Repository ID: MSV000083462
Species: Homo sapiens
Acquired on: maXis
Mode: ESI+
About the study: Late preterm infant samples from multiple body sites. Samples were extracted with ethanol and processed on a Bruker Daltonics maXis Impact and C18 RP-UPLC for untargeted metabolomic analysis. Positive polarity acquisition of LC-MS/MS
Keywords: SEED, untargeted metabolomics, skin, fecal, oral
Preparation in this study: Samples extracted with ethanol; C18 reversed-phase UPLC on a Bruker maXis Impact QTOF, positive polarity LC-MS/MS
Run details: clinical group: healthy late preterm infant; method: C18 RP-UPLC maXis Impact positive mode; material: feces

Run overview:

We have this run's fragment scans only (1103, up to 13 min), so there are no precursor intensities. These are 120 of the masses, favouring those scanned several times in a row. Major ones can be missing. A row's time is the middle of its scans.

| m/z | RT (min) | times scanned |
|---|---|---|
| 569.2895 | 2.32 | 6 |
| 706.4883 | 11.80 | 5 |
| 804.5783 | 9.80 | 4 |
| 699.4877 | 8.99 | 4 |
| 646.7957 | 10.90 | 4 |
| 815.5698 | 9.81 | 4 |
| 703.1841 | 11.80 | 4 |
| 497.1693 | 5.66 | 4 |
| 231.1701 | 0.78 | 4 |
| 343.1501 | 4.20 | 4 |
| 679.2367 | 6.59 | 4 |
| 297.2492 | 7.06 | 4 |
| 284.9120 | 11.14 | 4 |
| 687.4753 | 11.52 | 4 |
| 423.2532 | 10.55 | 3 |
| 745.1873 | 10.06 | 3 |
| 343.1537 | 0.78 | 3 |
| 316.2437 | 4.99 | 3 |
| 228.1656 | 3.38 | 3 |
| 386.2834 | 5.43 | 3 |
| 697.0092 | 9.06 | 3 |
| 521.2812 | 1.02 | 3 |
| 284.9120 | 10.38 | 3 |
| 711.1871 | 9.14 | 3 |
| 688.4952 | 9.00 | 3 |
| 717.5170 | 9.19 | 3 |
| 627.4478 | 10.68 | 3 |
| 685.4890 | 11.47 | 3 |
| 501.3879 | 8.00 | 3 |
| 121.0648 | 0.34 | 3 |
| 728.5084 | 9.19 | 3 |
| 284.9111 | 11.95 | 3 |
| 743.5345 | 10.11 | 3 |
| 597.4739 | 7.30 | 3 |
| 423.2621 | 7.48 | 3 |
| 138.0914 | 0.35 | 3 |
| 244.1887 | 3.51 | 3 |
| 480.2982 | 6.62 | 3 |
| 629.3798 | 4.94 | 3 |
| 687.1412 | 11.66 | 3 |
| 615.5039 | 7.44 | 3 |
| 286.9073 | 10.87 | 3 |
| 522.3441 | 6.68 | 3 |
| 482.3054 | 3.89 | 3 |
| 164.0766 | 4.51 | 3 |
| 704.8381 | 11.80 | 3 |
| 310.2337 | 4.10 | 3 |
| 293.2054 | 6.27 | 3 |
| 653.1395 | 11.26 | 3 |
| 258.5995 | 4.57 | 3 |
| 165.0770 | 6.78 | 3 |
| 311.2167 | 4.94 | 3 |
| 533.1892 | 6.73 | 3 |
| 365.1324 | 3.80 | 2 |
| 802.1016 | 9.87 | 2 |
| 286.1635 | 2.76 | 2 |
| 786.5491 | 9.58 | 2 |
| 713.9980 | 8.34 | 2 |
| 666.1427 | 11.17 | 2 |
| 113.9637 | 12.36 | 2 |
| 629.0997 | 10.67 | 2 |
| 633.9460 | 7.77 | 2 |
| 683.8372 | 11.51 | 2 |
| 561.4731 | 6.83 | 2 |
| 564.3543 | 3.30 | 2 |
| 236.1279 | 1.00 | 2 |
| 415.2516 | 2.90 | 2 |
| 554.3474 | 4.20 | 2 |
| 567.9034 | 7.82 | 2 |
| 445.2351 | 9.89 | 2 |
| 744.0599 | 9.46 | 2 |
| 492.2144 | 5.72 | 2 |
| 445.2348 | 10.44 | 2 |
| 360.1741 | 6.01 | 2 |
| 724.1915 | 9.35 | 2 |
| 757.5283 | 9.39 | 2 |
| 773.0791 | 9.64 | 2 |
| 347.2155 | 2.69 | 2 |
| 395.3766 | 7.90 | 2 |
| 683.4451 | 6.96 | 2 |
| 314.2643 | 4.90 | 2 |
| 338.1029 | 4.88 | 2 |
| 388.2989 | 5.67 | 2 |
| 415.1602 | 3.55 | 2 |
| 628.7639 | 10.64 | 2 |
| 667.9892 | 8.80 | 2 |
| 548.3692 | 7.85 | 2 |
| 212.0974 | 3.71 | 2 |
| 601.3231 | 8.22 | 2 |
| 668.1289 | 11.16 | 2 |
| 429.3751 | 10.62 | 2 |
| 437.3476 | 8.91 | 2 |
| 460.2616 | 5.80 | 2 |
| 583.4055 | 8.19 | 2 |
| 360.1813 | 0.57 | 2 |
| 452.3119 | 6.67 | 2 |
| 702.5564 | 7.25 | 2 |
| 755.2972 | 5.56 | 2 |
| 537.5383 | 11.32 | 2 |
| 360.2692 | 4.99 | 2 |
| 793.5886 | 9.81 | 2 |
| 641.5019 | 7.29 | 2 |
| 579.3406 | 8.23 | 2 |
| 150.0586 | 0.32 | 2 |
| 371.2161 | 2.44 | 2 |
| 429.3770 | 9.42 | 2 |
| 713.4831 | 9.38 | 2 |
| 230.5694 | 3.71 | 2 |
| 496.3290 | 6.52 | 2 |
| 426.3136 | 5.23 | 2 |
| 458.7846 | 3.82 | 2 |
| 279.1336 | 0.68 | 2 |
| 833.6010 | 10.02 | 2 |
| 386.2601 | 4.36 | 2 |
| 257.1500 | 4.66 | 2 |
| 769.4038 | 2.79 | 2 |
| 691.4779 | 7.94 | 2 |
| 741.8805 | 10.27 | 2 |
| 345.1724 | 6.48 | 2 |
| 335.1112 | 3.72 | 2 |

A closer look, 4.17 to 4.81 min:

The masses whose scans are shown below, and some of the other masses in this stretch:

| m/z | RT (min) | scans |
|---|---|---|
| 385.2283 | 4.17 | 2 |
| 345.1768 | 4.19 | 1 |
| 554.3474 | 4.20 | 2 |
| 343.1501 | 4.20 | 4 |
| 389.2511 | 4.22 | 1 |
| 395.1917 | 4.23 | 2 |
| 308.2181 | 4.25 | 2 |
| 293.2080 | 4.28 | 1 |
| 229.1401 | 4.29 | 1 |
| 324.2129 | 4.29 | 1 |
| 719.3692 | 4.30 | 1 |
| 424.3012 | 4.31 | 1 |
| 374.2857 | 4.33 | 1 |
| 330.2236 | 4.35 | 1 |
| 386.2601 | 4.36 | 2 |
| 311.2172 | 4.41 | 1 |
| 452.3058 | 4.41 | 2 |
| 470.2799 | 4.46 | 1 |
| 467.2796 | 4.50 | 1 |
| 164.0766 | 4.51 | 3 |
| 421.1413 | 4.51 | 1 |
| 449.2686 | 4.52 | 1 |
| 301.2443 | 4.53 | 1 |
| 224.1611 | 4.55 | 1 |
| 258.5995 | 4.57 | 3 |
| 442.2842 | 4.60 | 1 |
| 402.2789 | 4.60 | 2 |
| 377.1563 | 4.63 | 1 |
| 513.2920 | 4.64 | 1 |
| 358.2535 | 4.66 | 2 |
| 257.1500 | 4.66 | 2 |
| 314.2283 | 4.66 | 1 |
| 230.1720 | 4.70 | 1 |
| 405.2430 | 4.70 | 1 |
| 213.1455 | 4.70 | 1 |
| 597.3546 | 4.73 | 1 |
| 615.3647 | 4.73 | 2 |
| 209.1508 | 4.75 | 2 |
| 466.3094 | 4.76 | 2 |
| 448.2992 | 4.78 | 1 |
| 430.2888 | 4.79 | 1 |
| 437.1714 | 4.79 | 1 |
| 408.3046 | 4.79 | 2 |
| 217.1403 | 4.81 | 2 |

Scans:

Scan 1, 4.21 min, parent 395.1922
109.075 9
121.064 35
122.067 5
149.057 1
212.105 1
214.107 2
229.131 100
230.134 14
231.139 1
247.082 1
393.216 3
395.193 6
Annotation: Fragment formulas: 229.131 C14H17N2O+, 121.064 C8H9O+, 109.075 C6H9N2+. Tentative composition C23H27N2O4+. Estimated probability 0.51.

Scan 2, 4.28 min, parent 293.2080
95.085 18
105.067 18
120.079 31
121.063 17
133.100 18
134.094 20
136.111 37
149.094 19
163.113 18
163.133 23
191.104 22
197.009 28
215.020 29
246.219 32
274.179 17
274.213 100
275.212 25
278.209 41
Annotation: No confident match or formula.

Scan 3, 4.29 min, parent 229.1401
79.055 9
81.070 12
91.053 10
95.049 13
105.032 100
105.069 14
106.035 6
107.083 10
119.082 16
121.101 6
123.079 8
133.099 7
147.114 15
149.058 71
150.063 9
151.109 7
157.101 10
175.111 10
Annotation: Fragment formulas: 157.101 C12H13+, 149.058 C9H9O2+, 105.069 C8H9+, 105.032 C7H5O+, 95.049 C6H7O+, 81.070 C6H9+. Likely formula C12H20O4 ([M+H]+, ion C12H21O4+). Estimated probability 0.87.

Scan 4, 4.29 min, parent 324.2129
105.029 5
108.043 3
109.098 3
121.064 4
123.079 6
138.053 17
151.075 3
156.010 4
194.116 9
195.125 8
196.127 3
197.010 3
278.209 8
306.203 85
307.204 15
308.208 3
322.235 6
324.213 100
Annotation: Likely formula C18H29NO4 ([M+H]+, ion C18H30NO4+). Estimated probability 0.95.

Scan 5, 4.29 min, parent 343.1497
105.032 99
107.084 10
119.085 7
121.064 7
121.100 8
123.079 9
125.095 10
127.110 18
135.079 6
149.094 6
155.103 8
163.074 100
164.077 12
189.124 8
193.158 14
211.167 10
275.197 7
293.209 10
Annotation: Tentatively Di(propylene glycol) dibenzoate, CC(COCC(C)OC(=O)c1ccccc1)OC(=O)c1ccccc1 or a related isomer (C20H22O5, [M+H]+). This scan alone may not settle the call. Estimated probability 0.63.
Ranked candidates for C20H22O5 [M+H]+:
  Di(propylene glycol) dibenzoate, CC(COCC(C)OC(=O)c1ccccc1)OC(=O)c1ccccc1 (0.29)
  3-(3-benzoyloxypropoxy)propyl benzoate, O=C(OCCCOCCCOC(=O)c1ccccc1)c1ccccc1 (0.14)
  2-(2-benzoyloxypropoxy)propyl benzoate, CC(COC(=O)c1ccccc1)OCC(C)OC(=O)c1ccccc1 (0.11)
  2-(1-benzoyloxypropan-2-yloxy)propyl benzoate, CC(COC(=O)c1ccccc1)OC(C)COC(=O)c1ccccc1 (0.05)
  other (0.41)

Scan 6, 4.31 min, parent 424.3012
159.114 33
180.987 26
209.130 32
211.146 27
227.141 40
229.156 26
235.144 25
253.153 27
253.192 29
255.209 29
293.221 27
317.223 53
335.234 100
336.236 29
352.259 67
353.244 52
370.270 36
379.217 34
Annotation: Likely formula C24H41NO5 ([M+H]+, ion C24H42NO5+). Estimated probability 0.75. Class: Steroids and steroid derivatives.
Ranked candidates for C24H41NO5 [M+H]+:
  CC(CCC(N)=O)C1CCC2C3C(O)C(O)C4CC(O)CCC4(C)C3CC(O)C12C (in silico) (0.10)
  CC(CCC(N)=O)C1CCC2C3C(O)CC4CC(O)CC(O)C4(C)C3CC(O)C12C (in silico) (0.03)
  other (0.87)

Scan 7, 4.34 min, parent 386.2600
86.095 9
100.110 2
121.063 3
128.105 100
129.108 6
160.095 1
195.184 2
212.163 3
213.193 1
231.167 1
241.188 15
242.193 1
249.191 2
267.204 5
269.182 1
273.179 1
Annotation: Likely formula C19H35N3O5 ([M+H]+, ion C19H36N3O5+). Estimated probability 0.75.

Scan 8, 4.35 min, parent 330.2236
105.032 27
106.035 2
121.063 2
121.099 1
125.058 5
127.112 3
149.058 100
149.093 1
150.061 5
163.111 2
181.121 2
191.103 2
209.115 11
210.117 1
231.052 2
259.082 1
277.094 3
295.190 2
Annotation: Likely formula C17H28O5 ([M+NH4]+, ion C17H32NO5+). This scan alone may not settle the call. Estimated probability 0.73.

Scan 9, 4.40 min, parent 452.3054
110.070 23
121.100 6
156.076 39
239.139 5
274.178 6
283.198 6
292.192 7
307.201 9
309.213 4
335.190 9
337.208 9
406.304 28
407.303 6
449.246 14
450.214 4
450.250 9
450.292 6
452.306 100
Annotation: Likely formula C24H41N3O5 ([M+H]+, ion C24H42N3O5+). Estimated probability 0.88. Class: Carboxylic acids and derivatives. This scan alone may not settle the call.
Ranked candidates for C24H41N3O5 [M+H]+:
  O=C(O)CCCCCCCCCCCCCCCCC(=O)NC(Cc1cnc[nH]1)C(=O)O (in silico) (0.11)
  O=C(CCCCCCCC1OC1CCCCCCCCO)NC(Cc1cnc[nH]1)C(=O)O (in silico) (0.04)
  other (0.85)

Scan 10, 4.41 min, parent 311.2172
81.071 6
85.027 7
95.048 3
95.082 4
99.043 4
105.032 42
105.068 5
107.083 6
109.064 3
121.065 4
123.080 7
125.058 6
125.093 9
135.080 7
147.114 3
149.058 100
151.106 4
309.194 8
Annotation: Tentative composition C18H31O4+. Estimated probability 0.52.

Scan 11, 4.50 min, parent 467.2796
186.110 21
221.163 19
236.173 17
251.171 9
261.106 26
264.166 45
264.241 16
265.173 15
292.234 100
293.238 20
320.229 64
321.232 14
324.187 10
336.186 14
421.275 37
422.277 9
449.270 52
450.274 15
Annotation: Assigned ions: 449.270 C23H37N4O5+, 421.275 C22H37N4O4+, 261.106 C10H17N2O6+. Tentative composition C23H39N4O6+. Estimated probability 0.56.

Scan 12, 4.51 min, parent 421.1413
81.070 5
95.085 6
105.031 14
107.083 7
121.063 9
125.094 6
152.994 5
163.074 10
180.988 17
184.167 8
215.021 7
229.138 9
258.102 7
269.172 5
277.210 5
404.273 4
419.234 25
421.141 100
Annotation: Tentative composition C19H26NaO9+. This scan alone may not settle the call. Estimated probability 0.69.

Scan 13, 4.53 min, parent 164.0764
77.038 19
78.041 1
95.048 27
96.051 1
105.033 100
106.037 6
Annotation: Ion formula C10H11O2+; adduct and structure open. The selected precursor is its M+1 isotope peak. Estimated probability 0.90.

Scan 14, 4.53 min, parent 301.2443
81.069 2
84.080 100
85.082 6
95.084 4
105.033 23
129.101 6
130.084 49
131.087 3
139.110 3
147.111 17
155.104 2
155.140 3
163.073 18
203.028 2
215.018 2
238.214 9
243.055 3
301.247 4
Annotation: Tentatively Lys-C10:0, CCCCCCCCCC(=O)NC(CCCCN)C(=O)O (C16H32N2O3, [M+H]+). Estimated probability 0.65. Class: Carboxylic acids and derivatives. This scan alone may not settle the call.
Ranked candidates for C16H32N2O3 [M+H]+:
  Lys-C10:0, CCCCCCCCCC(=O)NC(CCCCN)C(=O)O (0.65)
  other (0.35)

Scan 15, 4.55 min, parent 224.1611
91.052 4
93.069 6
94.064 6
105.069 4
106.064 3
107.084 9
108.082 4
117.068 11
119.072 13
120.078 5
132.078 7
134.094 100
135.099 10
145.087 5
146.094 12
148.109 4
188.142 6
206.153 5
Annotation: Likely formula C13H21NO2 ([M+H]+, ion C13H22NO2+). This scan alone may not settle the call. Estimated probability 0.81.

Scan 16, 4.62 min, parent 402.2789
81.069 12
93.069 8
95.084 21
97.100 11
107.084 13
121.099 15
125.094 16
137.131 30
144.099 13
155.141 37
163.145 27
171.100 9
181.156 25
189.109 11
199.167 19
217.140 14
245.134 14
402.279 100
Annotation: Small ions: 97.100 C7H13+.

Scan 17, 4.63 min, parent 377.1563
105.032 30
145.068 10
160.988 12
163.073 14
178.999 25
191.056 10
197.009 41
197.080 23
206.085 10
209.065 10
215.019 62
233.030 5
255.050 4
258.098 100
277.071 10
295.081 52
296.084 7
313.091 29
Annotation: Formula candidates: C16H29N2O4S2+, score 0.15.

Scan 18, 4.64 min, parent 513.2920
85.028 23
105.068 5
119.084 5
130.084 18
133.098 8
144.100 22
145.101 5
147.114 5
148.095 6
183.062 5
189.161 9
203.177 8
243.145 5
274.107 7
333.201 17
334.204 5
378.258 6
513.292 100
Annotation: Tentative composition C26H45N2O6S+. Estimated probability 0.56.
Ranked candidates for C26H44N2O6S [M+H]+:
  CCCCCCCC=CC=CC=CC(CC(=O)OC(CC(=O)[O-])C[N+](C)(C)C)SCC(N)C(=O)O (in silico) (0.15)
  other (0.85)

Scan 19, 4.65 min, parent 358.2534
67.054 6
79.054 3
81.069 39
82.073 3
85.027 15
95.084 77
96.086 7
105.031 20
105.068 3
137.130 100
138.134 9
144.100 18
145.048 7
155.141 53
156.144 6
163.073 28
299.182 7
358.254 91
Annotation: Likely formula C19H35NO5 ([M+H]+, ion C19H36NO5+). Estimated probability 0.78.

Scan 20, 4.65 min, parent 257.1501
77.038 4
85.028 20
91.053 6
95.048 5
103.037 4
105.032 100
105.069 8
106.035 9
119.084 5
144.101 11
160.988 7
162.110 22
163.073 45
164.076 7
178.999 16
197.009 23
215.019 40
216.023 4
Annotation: Ion formula C17H21O2+; adduct and structure open. This scan alone may not settle the call. Much of the strong signal is not assigned to this ion.

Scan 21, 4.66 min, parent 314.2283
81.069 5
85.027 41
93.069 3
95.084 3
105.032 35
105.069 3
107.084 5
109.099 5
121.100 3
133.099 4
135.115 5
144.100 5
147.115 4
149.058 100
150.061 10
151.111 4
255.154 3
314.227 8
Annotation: Tentative composition C17H32NO4+. This scan alone may not settle the call. Estimated probability 0.79.

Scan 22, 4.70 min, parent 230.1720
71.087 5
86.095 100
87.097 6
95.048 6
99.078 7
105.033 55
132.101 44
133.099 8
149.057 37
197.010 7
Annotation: Tentatively Leu-C6:0, CCCCCC(=O)NC(CC(C)C)C(=O)O or a related isomer (C12H23NO3, [M+H]+). This structure is predicted, not taken from a compound database. Estimated probability 0.51.

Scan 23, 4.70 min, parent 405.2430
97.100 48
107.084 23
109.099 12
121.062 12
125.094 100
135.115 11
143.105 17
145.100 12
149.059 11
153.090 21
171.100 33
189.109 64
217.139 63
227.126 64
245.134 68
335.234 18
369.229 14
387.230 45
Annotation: Tentative composition C20H37O8+.

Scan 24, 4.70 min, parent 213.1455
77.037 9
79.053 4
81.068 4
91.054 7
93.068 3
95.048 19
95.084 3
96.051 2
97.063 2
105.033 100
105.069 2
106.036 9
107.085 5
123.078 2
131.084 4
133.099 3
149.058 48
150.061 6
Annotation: Ion formula C12H21O3+; adduct and structure open. This scan alone may not settle the call. Estimated probability 0.93.

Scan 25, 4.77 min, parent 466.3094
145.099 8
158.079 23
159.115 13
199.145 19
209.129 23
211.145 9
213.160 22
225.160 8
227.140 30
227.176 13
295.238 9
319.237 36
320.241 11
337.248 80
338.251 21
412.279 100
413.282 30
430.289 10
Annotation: Likely glycocholic acid, CC(CCC(=O)NCC(=O)O)C1CCC2C3C(O)CC4CC(O)CCC4(C)C3CC(O)C12C or a close isomer (C26H43NO6, [M+H]+). Estimated probability 0.82. Class: Steroids and steroid derivatives. This scan alone may not settle the call.
Ranked candidates for C26H43NO6 [M+H]+:
  glycocholic acid, CC(CCC(=O)NCC(=O)O)C1CCC2C3C(O)CC4CC(O)CCC4(C)C3CC(O)C12C (0.17)
  CC(CCC(=O)NCC(=O)O)C1CCC2C3(O)CCC4CC(O)CCC4(C)C3CC(O)C12C (0.06)
  glycohyocholic acid, CC(CCC(=O)NCC(=O)O)C1CCC2C3C(O)C(O)C4CC(O)CCC4(C)C3CCC12C (0.04)
  CC(CCC(=O)NCC(=O)O)C1CCC2C3CC(O)C4C(O)CCCC4(C)C3CC(O)C12C (0.03)
  other (0.70)

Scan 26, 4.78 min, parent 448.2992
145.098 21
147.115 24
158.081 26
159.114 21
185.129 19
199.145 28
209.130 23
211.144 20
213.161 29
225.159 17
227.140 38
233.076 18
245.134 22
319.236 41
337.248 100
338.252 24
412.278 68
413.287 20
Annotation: Comes out with scan 25, and the two masses fit one molecule, C26H43NO6, as [M+H]+ there and [M+H-H2O]+ here. Without that clue: Tentatively glycohyocholic acid, CC(CCC(=O)NCC(=O)O)C1CCC2C3C(O)C(O)C4CC(O)CCC4(C)C3CCC12C or a related isomer (C26H43NO6, [M+H-H2O]+). Estimated probability 0.68. Class: Steroids and steroid derivatives. This scan alone may not settle the call.
Ranked candidates:
  glycohyocholic acid, CC(CCC(=O)NCC(=O)O)C1CCC2C3C(O)C(O)C4CC(O)CCC4(C)C3CCC12C as [M+H-H2O]+ (0.08)
  CC(CCC(=O)NCC(=O)O)C1CCC2C3C(O)C=C4CC(O)CCC4(C)C3CCC12C as [M+H]+ (0.04)
  other (0.88)

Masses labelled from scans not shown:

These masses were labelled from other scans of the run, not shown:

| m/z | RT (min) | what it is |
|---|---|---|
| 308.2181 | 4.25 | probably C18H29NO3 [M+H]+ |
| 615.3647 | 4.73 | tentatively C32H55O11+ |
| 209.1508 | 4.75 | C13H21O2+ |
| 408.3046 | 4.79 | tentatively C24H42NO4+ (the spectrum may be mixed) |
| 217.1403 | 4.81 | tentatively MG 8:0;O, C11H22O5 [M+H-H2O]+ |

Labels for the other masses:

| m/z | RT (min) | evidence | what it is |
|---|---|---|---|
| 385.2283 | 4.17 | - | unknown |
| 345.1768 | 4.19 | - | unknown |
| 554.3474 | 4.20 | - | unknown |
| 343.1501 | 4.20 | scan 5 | tentatively Di(propylene glycol) dibenzoate or an isomer, C20H22O5 [M+H]+, usually a lab contaminant |
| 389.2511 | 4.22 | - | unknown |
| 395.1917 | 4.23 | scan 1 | tentatively C23H27N2O4+ |
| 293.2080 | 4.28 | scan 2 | unknown |
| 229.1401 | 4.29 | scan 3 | probably C12H20O4 [M+H]+ |
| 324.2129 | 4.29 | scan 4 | probably C18H29NO4 [M+H]+ |
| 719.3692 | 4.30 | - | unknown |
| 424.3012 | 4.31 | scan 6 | probably C24H41NO5 [M+H]+ |
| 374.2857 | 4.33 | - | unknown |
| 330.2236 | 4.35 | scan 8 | probably C17H28O5 [M+NH4]+ |
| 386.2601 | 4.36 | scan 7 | probably C19H35N3O5 [M+H]+ |
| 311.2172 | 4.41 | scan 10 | tentatively C18H31O4+ |
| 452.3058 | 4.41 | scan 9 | probably C24H41N3O5 [M+H]+ |
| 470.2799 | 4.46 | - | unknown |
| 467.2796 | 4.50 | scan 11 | tentatively C23H39N4O6+ |
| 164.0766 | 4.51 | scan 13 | perhaps an isotope peak of C10H11O2+ |
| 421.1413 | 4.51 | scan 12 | tentatively C19H26NaO9+ |
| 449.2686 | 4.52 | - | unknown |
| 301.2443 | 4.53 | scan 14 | tentatively Lys-C10:0, C16H32N2O3 [M+H]+ |
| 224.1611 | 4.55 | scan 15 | probably C13H21NO2 [M+H]+ |
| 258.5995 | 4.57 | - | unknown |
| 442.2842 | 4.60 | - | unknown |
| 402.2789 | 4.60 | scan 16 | unknown |
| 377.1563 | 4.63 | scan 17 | unknown |
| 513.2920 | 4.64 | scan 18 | tentatively C26H45N2O6S+ |
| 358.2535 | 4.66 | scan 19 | probably C19H35NO5 [M+H]+ |
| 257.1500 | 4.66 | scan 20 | probably C17H21O2+ (the spectrum may be mixed) |
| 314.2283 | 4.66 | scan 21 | tentatively C17H32NO4+ |
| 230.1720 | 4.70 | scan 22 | tentatively Leu-C6:0 or an isomer, C12H23NO3 [M+H]+ |
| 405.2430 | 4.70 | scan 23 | tentatively C20H37O8+ |
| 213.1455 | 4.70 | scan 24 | probably C12H21O3+ |
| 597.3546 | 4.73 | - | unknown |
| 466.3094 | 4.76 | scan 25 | likely glycocholic acid or an isomer, C26H43NO6 [M+H]+ |
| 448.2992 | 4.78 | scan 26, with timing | tentatively glycohyocholic acid or an isomer, C26H43NO6 [M+H-H2O]+, though it may just be [M+H-H2O]+ of the molecule that gives 466.3094 (likely glycocholic acid or an isomer) |
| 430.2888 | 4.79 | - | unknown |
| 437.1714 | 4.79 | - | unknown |